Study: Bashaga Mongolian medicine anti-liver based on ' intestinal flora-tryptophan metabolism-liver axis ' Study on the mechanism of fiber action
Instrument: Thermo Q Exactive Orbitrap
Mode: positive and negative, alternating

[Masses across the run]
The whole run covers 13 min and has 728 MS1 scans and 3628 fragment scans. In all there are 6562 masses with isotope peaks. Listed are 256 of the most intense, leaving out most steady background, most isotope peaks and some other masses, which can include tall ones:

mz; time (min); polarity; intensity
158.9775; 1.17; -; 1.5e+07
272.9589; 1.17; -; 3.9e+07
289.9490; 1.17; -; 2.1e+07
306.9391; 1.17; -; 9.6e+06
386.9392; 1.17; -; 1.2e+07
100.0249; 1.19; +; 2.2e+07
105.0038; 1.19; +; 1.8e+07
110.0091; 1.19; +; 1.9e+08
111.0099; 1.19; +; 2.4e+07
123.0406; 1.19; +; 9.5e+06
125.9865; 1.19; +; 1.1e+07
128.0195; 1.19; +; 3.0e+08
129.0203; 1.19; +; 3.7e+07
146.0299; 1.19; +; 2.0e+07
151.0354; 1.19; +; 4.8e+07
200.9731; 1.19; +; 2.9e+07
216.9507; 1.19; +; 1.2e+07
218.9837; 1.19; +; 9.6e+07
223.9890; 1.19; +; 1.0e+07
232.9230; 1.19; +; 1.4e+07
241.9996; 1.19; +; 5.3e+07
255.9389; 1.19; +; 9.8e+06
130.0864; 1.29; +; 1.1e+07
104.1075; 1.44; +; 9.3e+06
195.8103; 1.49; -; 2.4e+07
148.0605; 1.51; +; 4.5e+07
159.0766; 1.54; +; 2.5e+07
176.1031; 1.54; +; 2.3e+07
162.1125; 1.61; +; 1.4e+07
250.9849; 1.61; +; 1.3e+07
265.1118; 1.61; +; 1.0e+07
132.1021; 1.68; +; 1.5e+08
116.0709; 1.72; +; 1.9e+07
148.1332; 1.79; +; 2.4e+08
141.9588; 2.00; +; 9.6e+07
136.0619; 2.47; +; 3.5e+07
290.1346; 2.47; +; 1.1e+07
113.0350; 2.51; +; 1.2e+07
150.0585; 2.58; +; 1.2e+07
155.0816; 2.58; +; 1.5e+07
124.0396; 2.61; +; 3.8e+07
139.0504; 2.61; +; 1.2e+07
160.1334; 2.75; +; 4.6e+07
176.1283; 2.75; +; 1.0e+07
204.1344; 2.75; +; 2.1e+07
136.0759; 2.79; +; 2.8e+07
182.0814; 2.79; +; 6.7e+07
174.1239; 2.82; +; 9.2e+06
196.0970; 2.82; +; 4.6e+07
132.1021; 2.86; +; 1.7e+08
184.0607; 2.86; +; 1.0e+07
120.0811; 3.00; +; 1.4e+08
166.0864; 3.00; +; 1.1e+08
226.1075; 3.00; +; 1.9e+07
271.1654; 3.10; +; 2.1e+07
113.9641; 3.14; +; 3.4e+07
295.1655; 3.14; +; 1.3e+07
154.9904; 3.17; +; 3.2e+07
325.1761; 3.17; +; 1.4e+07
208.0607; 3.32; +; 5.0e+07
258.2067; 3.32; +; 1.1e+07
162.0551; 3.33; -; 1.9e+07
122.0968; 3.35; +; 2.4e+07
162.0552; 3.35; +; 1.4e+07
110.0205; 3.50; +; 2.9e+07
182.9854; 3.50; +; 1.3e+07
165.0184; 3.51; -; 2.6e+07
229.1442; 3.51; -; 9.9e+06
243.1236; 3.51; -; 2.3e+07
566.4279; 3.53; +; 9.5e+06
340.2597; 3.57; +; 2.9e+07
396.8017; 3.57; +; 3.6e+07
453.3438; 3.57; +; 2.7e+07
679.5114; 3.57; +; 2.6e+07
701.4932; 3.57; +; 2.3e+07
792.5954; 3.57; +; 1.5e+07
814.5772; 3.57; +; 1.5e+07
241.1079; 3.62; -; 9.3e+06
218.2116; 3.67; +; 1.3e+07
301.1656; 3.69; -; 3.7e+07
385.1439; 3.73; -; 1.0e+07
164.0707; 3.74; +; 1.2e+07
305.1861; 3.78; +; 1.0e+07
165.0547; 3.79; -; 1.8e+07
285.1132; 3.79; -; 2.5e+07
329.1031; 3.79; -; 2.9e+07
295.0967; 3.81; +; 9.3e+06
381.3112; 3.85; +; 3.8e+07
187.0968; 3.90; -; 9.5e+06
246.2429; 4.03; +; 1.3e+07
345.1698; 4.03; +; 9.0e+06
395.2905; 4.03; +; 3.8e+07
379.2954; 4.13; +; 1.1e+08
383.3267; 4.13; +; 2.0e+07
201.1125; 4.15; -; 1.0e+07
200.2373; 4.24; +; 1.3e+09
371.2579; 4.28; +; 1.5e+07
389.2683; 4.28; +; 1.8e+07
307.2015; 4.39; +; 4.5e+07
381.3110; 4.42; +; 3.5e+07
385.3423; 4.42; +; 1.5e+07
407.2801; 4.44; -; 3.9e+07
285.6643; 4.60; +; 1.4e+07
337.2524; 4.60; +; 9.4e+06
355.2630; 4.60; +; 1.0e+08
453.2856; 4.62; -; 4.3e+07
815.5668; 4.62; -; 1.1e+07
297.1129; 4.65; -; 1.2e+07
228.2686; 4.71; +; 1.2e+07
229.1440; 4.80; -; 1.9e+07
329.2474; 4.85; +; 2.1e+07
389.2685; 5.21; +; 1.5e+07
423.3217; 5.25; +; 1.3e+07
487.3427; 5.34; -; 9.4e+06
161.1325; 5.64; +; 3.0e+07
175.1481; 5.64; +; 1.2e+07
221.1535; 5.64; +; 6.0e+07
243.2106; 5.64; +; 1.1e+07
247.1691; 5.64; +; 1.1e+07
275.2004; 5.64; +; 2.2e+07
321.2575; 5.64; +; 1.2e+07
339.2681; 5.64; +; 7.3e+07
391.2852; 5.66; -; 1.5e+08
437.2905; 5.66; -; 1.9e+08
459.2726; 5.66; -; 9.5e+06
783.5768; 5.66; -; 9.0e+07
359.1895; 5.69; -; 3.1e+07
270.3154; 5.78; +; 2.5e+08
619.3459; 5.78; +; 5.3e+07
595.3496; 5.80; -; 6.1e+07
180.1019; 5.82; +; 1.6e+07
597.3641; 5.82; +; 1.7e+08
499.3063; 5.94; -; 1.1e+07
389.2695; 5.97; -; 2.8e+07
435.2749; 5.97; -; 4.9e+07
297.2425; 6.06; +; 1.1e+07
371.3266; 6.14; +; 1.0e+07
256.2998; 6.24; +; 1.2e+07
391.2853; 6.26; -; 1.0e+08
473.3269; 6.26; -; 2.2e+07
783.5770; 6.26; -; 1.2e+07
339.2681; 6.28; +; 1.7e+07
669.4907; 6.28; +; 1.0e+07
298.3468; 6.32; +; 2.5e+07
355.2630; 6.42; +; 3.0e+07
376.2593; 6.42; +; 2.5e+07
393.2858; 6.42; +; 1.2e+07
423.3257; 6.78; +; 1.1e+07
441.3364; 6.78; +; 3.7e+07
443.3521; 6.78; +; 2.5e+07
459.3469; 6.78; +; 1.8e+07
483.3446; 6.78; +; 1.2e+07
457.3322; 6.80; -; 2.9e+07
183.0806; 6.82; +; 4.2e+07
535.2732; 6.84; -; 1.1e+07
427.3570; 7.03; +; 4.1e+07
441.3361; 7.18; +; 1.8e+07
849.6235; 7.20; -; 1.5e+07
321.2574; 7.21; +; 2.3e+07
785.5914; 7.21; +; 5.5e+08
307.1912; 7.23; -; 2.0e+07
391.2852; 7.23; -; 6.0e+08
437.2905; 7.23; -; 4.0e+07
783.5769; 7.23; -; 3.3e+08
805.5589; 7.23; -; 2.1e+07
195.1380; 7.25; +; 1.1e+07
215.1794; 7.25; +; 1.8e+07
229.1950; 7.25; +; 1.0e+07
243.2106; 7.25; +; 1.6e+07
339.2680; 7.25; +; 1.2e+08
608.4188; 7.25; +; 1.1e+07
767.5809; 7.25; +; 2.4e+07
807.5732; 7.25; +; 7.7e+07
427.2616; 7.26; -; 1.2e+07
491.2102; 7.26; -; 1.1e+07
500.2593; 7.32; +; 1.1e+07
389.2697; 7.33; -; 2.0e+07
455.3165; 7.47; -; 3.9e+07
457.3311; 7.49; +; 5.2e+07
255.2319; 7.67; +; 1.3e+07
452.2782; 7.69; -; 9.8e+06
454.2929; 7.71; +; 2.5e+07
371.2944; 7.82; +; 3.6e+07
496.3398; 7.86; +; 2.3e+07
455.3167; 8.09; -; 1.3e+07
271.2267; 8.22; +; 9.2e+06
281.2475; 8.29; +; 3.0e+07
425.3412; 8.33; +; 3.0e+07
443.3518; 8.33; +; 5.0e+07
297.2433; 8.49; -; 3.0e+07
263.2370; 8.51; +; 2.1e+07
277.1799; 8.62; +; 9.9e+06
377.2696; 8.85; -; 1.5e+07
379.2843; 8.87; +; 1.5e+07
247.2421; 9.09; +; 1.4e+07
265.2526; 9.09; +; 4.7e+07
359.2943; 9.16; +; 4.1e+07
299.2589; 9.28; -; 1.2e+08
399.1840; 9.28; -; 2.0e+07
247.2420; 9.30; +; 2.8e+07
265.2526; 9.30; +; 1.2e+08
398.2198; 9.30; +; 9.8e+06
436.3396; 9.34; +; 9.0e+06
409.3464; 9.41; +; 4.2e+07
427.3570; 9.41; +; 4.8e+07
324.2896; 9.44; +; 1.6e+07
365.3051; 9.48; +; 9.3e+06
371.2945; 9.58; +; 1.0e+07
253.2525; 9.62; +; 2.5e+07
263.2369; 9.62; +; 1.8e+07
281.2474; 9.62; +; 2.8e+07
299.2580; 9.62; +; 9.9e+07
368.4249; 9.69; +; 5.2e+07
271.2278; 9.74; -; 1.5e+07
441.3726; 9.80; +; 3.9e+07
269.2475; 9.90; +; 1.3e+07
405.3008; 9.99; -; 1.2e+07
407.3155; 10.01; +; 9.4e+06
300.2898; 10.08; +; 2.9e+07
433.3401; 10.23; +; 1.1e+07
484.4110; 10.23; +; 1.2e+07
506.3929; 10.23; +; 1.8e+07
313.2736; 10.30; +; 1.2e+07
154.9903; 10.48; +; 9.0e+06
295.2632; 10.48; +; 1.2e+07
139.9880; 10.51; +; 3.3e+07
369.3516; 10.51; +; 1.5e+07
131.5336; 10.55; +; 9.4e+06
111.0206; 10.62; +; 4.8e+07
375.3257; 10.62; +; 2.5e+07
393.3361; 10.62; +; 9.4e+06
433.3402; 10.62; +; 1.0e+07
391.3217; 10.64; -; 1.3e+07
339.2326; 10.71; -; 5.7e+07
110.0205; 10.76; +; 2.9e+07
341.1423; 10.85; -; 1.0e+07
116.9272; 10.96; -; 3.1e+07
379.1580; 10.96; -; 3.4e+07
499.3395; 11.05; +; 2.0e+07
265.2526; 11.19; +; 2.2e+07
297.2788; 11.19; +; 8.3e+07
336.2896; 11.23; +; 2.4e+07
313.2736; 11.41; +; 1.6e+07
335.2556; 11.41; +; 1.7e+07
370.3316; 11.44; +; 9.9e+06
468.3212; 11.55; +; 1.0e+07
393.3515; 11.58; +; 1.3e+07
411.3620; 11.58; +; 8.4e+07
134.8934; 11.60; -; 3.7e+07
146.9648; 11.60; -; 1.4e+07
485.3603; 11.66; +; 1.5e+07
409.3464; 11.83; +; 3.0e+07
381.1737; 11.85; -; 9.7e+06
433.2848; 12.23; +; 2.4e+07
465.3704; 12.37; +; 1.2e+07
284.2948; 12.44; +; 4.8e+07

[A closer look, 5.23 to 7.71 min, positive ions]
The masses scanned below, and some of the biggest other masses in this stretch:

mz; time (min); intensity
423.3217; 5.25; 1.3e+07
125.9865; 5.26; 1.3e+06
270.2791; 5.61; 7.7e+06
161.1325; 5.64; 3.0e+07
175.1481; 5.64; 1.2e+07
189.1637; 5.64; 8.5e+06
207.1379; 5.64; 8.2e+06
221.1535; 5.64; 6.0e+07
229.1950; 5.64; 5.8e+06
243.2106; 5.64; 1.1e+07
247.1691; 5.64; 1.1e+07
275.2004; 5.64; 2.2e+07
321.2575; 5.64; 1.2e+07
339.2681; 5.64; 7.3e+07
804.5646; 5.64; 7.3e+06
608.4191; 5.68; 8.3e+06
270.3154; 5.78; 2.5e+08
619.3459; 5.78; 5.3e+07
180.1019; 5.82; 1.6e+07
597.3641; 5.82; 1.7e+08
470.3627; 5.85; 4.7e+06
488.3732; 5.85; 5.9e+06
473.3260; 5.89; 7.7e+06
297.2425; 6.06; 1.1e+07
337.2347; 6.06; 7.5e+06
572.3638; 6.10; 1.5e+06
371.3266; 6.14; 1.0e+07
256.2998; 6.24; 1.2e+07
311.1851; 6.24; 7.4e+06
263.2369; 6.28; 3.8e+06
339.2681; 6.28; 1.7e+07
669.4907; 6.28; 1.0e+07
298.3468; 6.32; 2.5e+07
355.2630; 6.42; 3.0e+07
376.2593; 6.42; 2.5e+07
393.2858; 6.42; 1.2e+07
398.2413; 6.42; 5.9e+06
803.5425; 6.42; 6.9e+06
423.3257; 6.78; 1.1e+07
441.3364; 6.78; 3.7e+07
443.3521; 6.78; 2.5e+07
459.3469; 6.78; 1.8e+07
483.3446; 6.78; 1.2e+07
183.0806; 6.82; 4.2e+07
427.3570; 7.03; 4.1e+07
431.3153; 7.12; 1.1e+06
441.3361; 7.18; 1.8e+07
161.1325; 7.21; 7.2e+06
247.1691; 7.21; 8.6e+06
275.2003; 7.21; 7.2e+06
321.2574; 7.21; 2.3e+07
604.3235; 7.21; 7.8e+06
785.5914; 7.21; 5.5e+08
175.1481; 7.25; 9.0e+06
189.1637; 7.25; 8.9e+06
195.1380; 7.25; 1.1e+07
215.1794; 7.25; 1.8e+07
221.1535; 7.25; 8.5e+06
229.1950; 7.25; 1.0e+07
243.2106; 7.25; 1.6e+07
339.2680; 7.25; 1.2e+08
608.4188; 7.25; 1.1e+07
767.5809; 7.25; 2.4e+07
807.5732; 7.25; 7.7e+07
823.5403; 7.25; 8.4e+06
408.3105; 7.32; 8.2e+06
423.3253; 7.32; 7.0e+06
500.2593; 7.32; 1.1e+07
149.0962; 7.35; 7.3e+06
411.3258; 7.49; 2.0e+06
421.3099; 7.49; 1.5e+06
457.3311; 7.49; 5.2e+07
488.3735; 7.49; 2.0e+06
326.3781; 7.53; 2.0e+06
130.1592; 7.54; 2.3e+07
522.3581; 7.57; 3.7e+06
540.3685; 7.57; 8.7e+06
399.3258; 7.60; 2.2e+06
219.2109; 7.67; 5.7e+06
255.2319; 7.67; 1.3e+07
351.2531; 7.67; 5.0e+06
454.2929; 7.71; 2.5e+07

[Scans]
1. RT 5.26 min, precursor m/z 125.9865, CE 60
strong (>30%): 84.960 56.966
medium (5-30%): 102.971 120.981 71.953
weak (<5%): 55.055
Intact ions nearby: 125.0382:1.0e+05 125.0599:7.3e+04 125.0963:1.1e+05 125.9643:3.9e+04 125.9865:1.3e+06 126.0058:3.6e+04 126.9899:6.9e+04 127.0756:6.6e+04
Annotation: Likely calcium adduct ion: CaC3H4NO2+.

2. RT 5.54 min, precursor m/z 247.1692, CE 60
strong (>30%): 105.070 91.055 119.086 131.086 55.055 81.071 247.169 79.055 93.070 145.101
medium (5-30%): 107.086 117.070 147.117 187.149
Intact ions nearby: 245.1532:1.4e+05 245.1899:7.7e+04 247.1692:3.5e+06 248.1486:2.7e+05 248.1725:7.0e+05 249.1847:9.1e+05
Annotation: Composition C16H23O2+; not identified further.

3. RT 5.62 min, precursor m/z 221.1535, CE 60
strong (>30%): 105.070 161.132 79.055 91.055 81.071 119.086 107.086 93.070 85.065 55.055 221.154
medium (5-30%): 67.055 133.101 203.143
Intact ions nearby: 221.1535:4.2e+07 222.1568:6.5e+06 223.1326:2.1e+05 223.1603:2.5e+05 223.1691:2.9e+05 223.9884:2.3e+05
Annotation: Composition C14H21O2+; not identified further.

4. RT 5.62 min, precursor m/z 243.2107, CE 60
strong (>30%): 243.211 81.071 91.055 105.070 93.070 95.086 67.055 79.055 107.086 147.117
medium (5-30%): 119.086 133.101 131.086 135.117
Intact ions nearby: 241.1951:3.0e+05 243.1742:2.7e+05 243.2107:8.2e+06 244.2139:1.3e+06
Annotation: Composition C18H27+; not identified further.

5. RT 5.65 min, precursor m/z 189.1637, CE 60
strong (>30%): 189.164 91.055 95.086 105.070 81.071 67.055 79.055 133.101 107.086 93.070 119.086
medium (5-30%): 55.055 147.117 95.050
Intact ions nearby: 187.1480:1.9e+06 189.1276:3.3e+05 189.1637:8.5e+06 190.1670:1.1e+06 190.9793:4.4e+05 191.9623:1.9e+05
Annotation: Composition C14H21+; not identified further.

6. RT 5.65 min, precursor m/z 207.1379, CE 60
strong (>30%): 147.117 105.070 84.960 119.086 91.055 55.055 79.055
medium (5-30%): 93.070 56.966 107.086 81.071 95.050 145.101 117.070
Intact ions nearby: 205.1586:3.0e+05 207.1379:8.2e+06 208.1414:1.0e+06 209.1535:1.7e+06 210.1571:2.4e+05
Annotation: Composition C13H19O2+; not identified further.

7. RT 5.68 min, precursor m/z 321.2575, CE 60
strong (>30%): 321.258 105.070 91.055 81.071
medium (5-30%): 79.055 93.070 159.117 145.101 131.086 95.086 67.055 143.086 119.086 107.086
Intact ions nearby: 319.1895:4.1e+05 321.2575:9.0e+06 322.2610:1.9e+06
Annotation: Composition C24H33+; not identified further. This ion alone may not settle the call.

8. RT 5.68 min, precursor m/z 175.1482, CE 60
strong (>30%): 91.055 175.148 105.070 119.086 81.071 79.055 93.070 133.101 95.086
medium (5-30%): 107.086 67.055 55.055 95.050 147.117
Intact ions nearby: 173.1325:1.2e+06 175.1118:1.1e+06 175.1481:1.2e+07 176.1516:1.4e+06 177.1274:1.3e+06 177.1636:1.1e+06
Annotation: Composition C13H19+; not identified further.

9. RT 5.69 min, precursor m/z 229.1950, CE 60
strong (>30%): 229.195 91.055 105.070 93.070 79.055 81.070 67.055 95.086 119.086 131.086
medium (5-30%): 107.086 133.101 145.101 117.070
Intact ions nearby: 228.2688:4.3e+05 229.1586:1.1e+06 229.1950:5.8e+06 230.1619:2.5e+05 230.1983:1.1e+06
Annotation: Composition C17H25+; not identified further.

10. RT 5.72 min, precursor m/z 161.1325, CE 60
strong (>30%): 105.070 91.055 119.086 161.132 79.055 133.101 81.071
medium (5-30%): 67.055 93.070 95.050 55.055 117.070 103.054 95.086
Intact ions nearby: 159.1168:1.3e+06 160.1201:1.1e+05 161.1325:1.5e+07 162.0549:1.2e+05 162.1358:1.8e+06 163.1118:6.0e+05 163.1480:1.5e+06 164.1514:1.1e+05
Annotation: Appears at about the same time as scan 3, which has this ion among its fragments, so it may be a piece formed before the scan. Without that clue: Composition C12H17+; not identified further.

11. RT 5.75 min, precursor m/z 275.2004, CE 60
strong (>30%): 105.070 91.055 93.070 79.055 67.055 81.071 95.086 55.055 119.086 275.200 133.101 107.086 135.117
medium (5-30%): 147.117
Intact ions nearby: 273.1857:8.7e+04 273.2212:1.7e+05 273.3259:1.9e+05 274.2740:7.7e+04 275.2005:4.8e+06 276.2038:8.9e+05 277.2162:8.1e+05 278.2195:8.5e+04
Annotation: Composition C18H27O2+; not identified further. Likely class: Fatty Acyls.

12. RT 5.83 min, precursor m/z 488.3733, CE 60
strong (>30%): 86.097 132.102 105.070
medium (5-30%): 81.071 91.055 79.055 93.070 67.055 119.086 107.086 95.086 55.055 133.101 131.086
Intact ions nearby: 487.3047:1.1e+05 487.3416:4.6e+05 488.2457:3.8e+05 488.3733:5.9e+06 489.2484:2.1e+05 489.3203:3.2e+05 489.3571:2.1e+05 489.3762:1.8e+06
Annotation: Composition C30H50NO4+; not identified further.

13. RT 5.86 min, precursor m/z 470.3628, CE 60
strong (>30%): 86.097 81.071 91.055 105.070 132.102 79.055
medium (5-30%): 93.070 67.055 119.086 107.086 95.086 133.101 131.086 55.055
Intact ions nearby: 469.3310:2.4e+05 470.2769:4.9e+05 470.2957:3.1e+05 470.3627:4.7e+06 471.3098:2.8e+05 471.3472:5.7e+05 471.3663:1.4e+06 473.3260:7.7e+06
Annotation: Composition C30H48NO3+; not identified further.

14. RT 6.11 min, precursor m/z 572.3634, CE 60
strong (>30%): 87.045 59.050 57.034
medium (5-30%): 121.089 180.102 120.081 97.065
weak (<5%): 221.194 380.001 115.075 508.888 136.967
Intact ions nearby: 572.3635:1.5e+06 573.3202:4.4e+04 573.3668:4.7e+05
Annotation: Small ions: 120.081 C8H10N+, 97.065 C6H9O+, 87.045 C4H7O2+.

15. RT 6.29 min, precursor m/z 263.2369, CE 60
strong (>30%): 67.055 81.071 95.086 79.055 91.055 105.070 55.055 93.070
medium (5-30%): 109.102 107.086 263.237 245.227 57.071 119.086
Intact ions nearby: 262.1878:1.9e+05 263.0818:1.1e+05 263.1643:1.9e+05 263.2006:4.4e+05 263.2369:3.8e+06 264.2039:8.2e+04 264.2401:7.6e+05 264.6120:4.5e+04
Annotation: Composition C18H31O+; not identified further. Likely class: Fatty Acyls.

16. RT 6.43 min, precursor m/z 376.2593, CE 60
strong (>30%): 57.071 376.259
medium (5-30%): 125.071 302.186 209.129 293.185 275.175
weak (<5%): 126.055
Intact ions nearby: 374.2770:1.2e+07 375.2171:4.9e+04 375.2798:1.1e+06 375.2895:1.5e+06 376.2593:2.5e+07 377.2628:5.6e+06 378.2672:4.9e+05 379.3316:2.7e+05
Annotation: [M+H]+ of C21H33N3O3, probably CC(C)(C)C(=O)Nc1cc(NC(=O)C(C)(C)C)cc(NC(=O)C(C)(C)C)c1. Likely class: Benzene and substituted derivatives.
Possible structures for C21H33N3O3 [M+H]+ (probability): CC(C)(C)C(=O)Nc1cc(NC(=O)C(C)(C)C)cc(NC(=O)C(C)(C)C)c1 (0.74); none of these (0.26)

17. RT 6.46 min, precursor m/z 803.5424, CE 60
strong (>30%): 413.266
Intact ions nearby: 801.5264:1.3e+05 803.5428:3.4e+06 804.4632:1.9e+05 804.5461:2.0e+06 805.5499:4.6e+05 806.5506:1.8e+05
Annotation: Composition C48H76NaO8+; not identified further. A better scan would help confirm this.

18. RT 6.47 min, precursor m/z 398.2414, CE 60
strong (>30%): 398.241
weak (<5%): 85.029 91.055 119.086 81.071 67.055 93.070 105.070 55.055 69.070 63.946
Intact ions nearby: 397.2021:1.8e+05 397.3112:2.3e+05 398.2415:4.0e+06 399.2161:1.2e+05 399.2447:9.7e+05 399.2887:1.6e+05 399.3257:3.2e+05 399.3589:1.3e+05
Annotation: Elutes with scan 16, and the two masses fit one molecule, C21H33N3O3, as [M+H]+ there and [M+Na]+ here. [M+Na]+ of C21H33N3O3; best candidate, uncertain: CC(C)(C)C(=O)Nc1cc(NC(=O)C(C)(C)C)cc(NC(=O)C(C)(C)C)c1. This ion alone may not settle the call.

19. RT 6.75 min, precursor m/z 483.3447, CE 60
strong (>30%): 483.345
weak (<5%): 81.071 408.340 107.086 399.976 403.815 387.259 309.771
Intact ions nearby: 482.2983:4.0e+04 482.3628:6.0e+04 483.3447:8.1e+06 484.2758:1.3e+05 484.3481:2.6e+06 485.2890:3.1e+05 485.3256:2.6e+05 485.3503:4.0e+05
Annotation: Likely formula C29H48O4 ([M+Na]+, ion C29H48NaO4+). A better scan would help confirm this.
Possible structures for C29H48O4 [M+Na]+ (probability): Lexacalcitol, C=C1C(=CC=C2CCCC3(C)C2CCC3C(C)OCCCC(O)(CC)CC)CC(O)CC1O (0.32); C=C1C(=CC=C2CCCC3(C)C2CCC3C(C)COCCC(O)(CC)CC)CC(O)CC1O (0.04); C=C(COCC(O)(CCC)CCC)C1CCC2C(=CC=C3CC(O)CC(O)C3)CCCC12C (0.03); C=C(COCCCC(O)(CC)CC)C1CCC2C(=CC=C3CC(O)CC(O)C3)CCCC12C (0.03); none of these (0.58)

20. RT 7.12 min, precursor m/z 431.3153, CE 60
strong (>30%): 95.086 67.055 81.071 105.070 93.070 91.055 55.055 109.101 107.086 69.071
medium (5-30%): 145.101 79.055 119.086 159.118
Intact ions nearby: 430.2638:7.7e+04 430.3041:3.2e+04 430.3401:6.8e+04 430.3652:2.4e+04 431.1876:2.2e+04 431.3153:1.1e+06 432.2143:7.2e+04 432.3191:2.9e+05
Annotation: Likely formula C27H42O4 ([M+H]+, ion C27H43O4+).

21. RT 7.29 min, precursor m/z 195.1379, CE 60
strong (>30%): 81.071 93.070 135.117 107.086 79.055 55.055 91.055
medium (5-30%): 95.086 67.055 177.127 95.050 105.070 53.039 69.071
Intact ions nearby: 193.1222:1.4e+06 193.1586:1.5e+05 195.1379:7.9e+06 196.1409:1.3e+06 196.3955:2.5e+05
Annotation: Likely formula C12H18O2 ([M+H]+, ion C12H19O2+).

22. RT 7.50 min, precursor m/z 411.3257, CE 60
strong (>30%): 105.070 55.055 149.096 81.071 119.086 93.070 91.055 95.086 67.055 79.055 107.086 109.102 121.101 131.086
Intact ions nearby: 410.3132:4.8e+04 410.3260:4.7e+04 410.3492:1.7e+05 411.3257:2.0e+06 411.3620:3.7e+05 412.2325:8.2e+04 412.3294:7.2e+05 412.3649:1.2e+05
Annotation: Composition C28H43O2+; not identified further.

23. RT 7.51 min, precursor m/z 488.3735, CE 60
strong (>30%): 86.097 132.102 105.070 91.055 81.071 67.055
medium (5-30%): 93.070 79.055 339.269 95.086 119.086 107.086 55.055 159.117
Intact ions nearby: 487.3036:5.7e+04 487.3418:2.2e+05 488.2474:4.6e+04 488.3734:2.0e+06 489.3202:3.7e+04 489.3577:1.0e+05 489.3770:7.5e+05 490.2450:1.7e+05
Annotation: Composition C30H50NO4+; not identified further.

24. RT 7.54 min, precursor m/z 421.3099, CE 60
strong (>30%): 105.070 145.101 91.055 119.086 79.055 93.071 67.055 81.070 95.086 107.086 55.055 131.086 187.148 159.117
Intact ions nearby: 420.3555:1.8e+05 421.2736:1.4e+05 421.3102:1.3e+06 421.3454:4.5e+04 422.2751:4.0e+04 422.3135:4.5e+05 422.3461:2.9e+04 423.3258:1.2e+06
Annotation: Ion formula probably C29H41O2+.

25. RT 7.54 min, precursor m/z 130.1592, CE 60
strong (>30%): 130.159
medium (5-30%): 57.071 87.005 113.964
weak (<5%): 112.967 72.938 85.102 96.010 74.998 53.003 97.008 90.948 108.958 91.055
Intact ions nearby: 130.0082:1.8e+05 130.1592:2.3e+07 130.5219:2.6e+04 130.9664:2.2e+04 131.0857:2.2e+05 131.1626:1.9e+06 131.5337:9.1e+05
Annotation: Ion formula probably C8H20N+.

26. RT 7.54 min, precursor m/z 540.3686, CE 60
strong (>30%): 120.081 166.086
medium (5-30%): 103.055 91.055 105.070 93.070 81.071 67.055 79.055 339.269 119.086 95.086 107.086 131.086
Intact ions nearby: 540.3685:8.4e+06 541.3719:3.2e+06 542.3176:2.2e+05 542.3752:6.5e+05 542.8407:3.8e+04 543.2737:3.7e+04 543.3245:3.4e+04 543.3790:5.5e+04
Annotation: Likely Phe-DCA, CC(CCC(=O)NC(Cc1ccccc1)C(=O)O)C1CCC2C3CCC4CC(O)CCC4(C)C3CC(O)C12C or a close isomer (C33H49NO5, [M+H]+).
Possible structures for C33H49NO5 [M+H]+ (probability): Phe-DCA, CC(CCC(=O)NC(Cc1ccccc1)C(=O)O)C1CCC2C3CCC4CC(O)CCC4(C)C3CC(O)C12C (0.22); Phenylalanine conjugated chenodeoxycholic acid, CC(CCC(=O)NC(Cc1ccccc1)C(=O)O)C1CCC2C3C(O)CC4CC(O)CCC4(C)C3CCC12C (0.04); none of these (0.74)

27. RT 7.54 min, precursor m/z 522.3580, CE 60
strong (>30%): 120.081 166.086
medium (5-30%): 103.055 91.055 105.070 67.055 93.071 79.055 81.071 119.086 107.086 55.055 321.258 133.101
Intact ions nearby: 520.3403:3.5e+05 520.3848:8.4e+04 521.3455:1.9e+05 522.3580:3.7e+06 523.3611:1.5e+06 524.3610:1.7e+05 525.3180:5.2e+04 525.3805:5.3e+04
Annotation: Appears at about the same time as scan 26, and the two masses fit one molecule, C33H49NO5, as [M+H]+ there and [M+H-H2O]+ here. The ion is then C33H48NO4+.

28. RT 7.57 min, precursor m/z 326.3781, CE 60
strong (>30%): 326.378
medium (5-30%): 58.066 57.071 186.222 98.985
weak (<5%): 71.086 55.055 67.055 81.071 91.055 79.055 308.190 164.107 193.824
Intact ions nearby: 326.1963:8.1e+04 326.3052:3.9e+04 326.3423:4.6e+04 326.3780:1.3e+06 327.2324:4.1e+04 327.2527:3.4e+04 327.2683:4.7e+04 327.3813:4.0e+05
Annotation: Didecyl-dimethylammonium, CCCCCCCCCC[N+](C)(C)CCCCCCCCCC or a close isomer (C22H48N, [M]+). Likely class: Organonitrogen compounds.

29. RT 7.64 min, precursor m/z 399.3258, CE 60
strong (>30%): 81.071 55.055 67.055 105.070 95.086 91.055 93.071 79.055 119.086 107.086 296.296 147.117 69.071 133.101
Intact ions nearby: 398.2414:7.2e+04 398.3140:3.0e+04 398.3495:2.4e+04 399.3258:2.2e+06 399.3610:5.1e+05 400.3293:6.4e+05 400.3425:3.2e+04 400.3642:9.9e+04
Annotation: Composition C27H43O2+; not identified further.
Possible structures (probability): 3-hydroxy-5-cholestenoic acid, CC(CCCC(C)C1CCC2C3CC=C4CC(O)CCC4(C)C3CCC12C)C(=O)O as [M+H-H2O]+ (0.12); CC1CCC(C(C)C2CCC3C4CCC5C=CCCC5(C)C4CCC23C)OC1=O as [M+H]+ (in silico) (0.10); none of these (0.78)

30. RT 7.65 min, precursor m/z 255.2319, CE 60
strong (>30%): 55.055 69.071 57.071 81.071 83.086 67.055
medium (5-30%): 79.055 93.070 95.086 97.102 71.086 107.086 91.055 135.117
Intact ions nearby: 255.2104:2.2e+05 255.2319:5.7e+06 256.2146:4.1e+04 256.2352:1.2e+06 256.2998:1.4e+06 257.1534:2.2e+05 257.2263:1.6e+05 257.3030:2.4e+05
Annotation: Composition C16H31O2+; not identified further.

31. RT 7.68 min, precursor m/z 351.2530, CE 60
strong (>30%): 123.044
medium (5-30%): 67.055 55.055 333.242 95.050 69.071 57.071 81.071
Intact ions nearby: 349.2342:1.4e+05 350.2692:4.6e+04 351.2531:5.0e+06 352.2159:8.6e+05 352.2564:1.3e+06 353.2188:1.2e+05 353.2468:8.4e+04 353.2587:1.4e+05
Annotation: Likely formula C21H34O4 ([M+H]+, ion C21H35O4+).
Possible structures for C21H34O4 [M+H]+ (probability): O=C(O)CCCCCCCCCCCCCCc1cc(O)cc(O)c1 (in silico) (0.09); [(2R)-1-(3,5-dihydroxyphenyl)tridecan-2-yl] acetate, CCCCCCCCCCCC(Cc1cc(O)cc(O)c1)OC(C)=O (0.06); none of these (0.85)

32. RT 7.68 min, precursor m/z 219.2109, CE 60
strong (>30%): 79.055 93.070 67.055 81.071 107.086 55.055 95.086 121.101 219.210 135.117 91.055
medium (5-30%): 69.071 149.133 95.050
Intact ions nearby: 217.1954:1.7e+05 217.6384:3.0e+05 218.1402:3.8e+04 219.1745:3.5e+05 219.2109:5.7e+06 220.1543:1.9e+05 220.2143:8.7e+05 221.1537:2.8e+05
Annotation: Composition C16H27+; not identified further.
Possible structures for C16H28O [M+H-H2O]+ (probability): 1-(2-ethylcyclopropyl)undeca-2,4-dien-6-ol, CCCCCC(O)C=CC=CCC1CC1CC (0.08); CCC=CCC=CC=CC(O)CCCCCC (in silico) (0.04); none of these (0.88)

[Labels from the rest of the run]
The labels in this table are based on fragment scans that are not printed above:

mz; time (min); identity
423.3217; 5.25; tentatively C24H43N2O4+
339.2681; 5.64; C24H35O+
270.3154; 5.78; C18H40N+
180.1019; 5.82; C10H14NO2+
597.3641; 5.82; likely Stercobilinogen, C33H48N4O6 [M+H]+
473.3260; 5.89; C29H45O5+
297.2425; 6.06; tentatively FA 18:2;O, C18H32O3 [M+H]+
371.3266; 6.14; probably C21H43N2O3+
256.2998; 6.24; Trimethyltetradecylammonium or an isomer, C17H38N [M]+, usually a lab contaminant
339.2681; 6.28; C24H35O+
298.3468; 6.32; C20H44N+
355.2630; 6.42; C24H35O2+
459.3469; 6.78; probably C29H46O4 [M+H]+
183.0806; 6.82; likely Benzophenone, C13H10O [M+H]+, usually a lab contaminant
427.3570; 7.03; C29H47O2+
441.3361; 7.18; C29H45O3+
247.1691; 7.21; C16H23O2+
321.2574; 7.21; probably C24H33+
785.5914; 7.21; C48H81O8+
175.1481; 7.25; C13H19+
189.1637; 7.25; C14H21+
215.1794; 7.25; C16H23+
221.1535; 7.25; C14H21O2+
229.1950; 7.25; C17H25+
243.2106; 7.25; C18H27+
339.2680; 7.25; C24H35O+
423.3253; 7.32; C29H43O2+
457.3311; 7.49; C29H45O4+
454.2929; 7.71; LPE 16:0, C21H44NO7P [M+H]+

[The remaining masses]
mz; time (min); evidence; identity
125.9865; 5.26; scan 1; probably a calcium adduct ion
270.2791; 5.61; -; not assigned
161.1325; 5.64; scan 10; C12H17+
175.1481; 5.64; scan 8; C13H19+
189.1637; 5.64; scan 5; C14H21+
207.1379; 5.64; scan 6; C13H19O2+
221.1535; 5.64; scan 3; C14H21O2+
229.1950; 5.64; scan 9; C17H25+
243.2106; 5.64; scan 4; C18H27+
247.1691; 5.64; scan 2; C16H23O2+
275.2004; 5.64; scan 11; C18H27O2+
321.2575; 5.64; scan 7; probably C24H33+
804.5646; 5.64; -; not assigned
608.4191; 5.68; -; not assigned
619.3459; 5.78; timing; probably [M+Na]+ of the molecule that gives 597.3641 (likely Stercobilinogen)
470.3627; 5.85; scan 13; C30H48NO3+
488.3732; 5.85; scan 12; C30H50NO4+
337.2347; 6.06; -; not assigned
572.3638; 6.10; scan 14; not assigned
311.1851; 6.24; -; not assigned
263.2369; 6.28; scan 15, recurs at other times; C18H31O+ (perhaps background, or a peak's tail)
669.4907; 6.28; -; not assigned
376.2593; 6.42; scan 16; likely CC(C)(C)C(=O)Nc1cc(NC(=O)C(C)(C)C)cc(NC(=O)C(C)(C)C)c1, C21H33N3O3 [M+H]+, usually a lab contaminant
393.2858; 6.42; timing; probably [M+NH4]+ of the molecule that gives 376.2593 (C21H33N3O3), usually a lab contaminant
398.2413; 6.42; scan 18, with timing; probably [M+Na]+ of the molecule that gives 376.2593 (C21H33N3O3), usually a lab contaminant
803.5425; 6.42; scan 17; probably C48H76NaO8+
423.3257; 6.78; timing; probably [M+H-2H2O]+ of the molecule that gives 459.3469 (C29H46O4)
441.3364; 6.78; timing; probably [M+H-H2O]+ of the molecule that gives 459.3469 (C29H46O4)
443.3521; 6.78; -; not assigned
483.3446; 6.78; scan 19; probably C29H48O4 [M+Na]+
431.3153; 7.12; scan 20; probably C27H42O4 [M+H]+
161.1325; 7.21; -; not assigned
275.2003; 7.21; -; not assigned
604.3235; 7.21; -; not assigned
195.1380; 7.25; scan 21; probably C12H18O2 [M+H]+
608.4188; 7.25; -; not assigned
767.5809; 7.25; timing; probably [M+H-H2O]+ of the molecule that gives 785.5914 (C48H80O8)
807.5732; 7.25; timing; probably [M+Na]+ of the molecule that gives 785.5914 (C48H80O8)
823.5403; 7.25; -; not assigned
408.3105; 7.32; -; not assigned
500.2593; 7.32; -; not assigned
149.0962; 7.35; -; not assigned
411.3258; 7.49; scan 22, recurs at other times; C28H43O2+ (perhaps background, or a peak's tail)
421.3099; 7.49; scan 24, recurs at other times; tentatively C29H41O2+ (perhaps background, or a peak's tail)
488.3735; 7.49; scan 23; C30H50NO4+
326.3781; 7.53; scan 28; Didecyl-dimethylammonium or an isomer, C22H48N [M]+, usually a lab contaminant
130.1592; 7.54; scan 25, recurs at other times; tentatively C8H20N+ (perhaps background, or a peak's tail)
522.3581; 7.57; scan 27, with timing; probably [M+H-H2O]+ of the molecule that gives 540.3685 (likely Phe-DCA or an isomer)
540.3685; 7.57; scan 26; likely Phe-DCA or an isomer, C33H49NO5 [M+H]+
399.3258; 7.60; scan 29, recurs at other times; C27H43O2+ (perhaps background, or a peak's tail)
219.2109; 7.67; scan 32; C16H27+
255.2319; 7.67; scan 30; C16H31O2+
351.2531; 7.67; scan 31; probably C21H34O4 [M+H]+

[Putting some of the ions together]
- At 5.82 min, 2 masses probably come from one molecule, likely Stercobilinogen (C33H48N4O6): 597.3641 [M+H]+ and 619.3459 [M+Na]+.
- At 6.42 min, 3 masses probably come from one molecule, likely CC(C)(C)C(=O)Nc1cc(NC(=O)C(C)(C)C)cc(NC(=O)C(C)(C)C)c1 (C21H33N3O3), usually a lab contaminant: 376.2593 [M+H]+, 398.2413 [M+Na]+ and 393.2858 [M+NH4]+.
- At 6.78 min, 3 masses probably come from one molecule, C29H46O4: 459.3469 [M+H]+, 441.3364 [M+H-H2O]+ and 423.3257 [M+H-2H2O]+.
- At 7.21 min, 3 masses probably come from one molecule, C48H80O8: 785.5914 [M+H]+, 807.5732 [M+Na]+ and 767.5809 [M+H-H2O]+.
- At 7.57 min, 2 masses probably come from one molecule, likely Phe-DCA or an isomer (C33H49NO5): 540.3685 [M+H]+ and 522.3581 [M+H-H2O]+.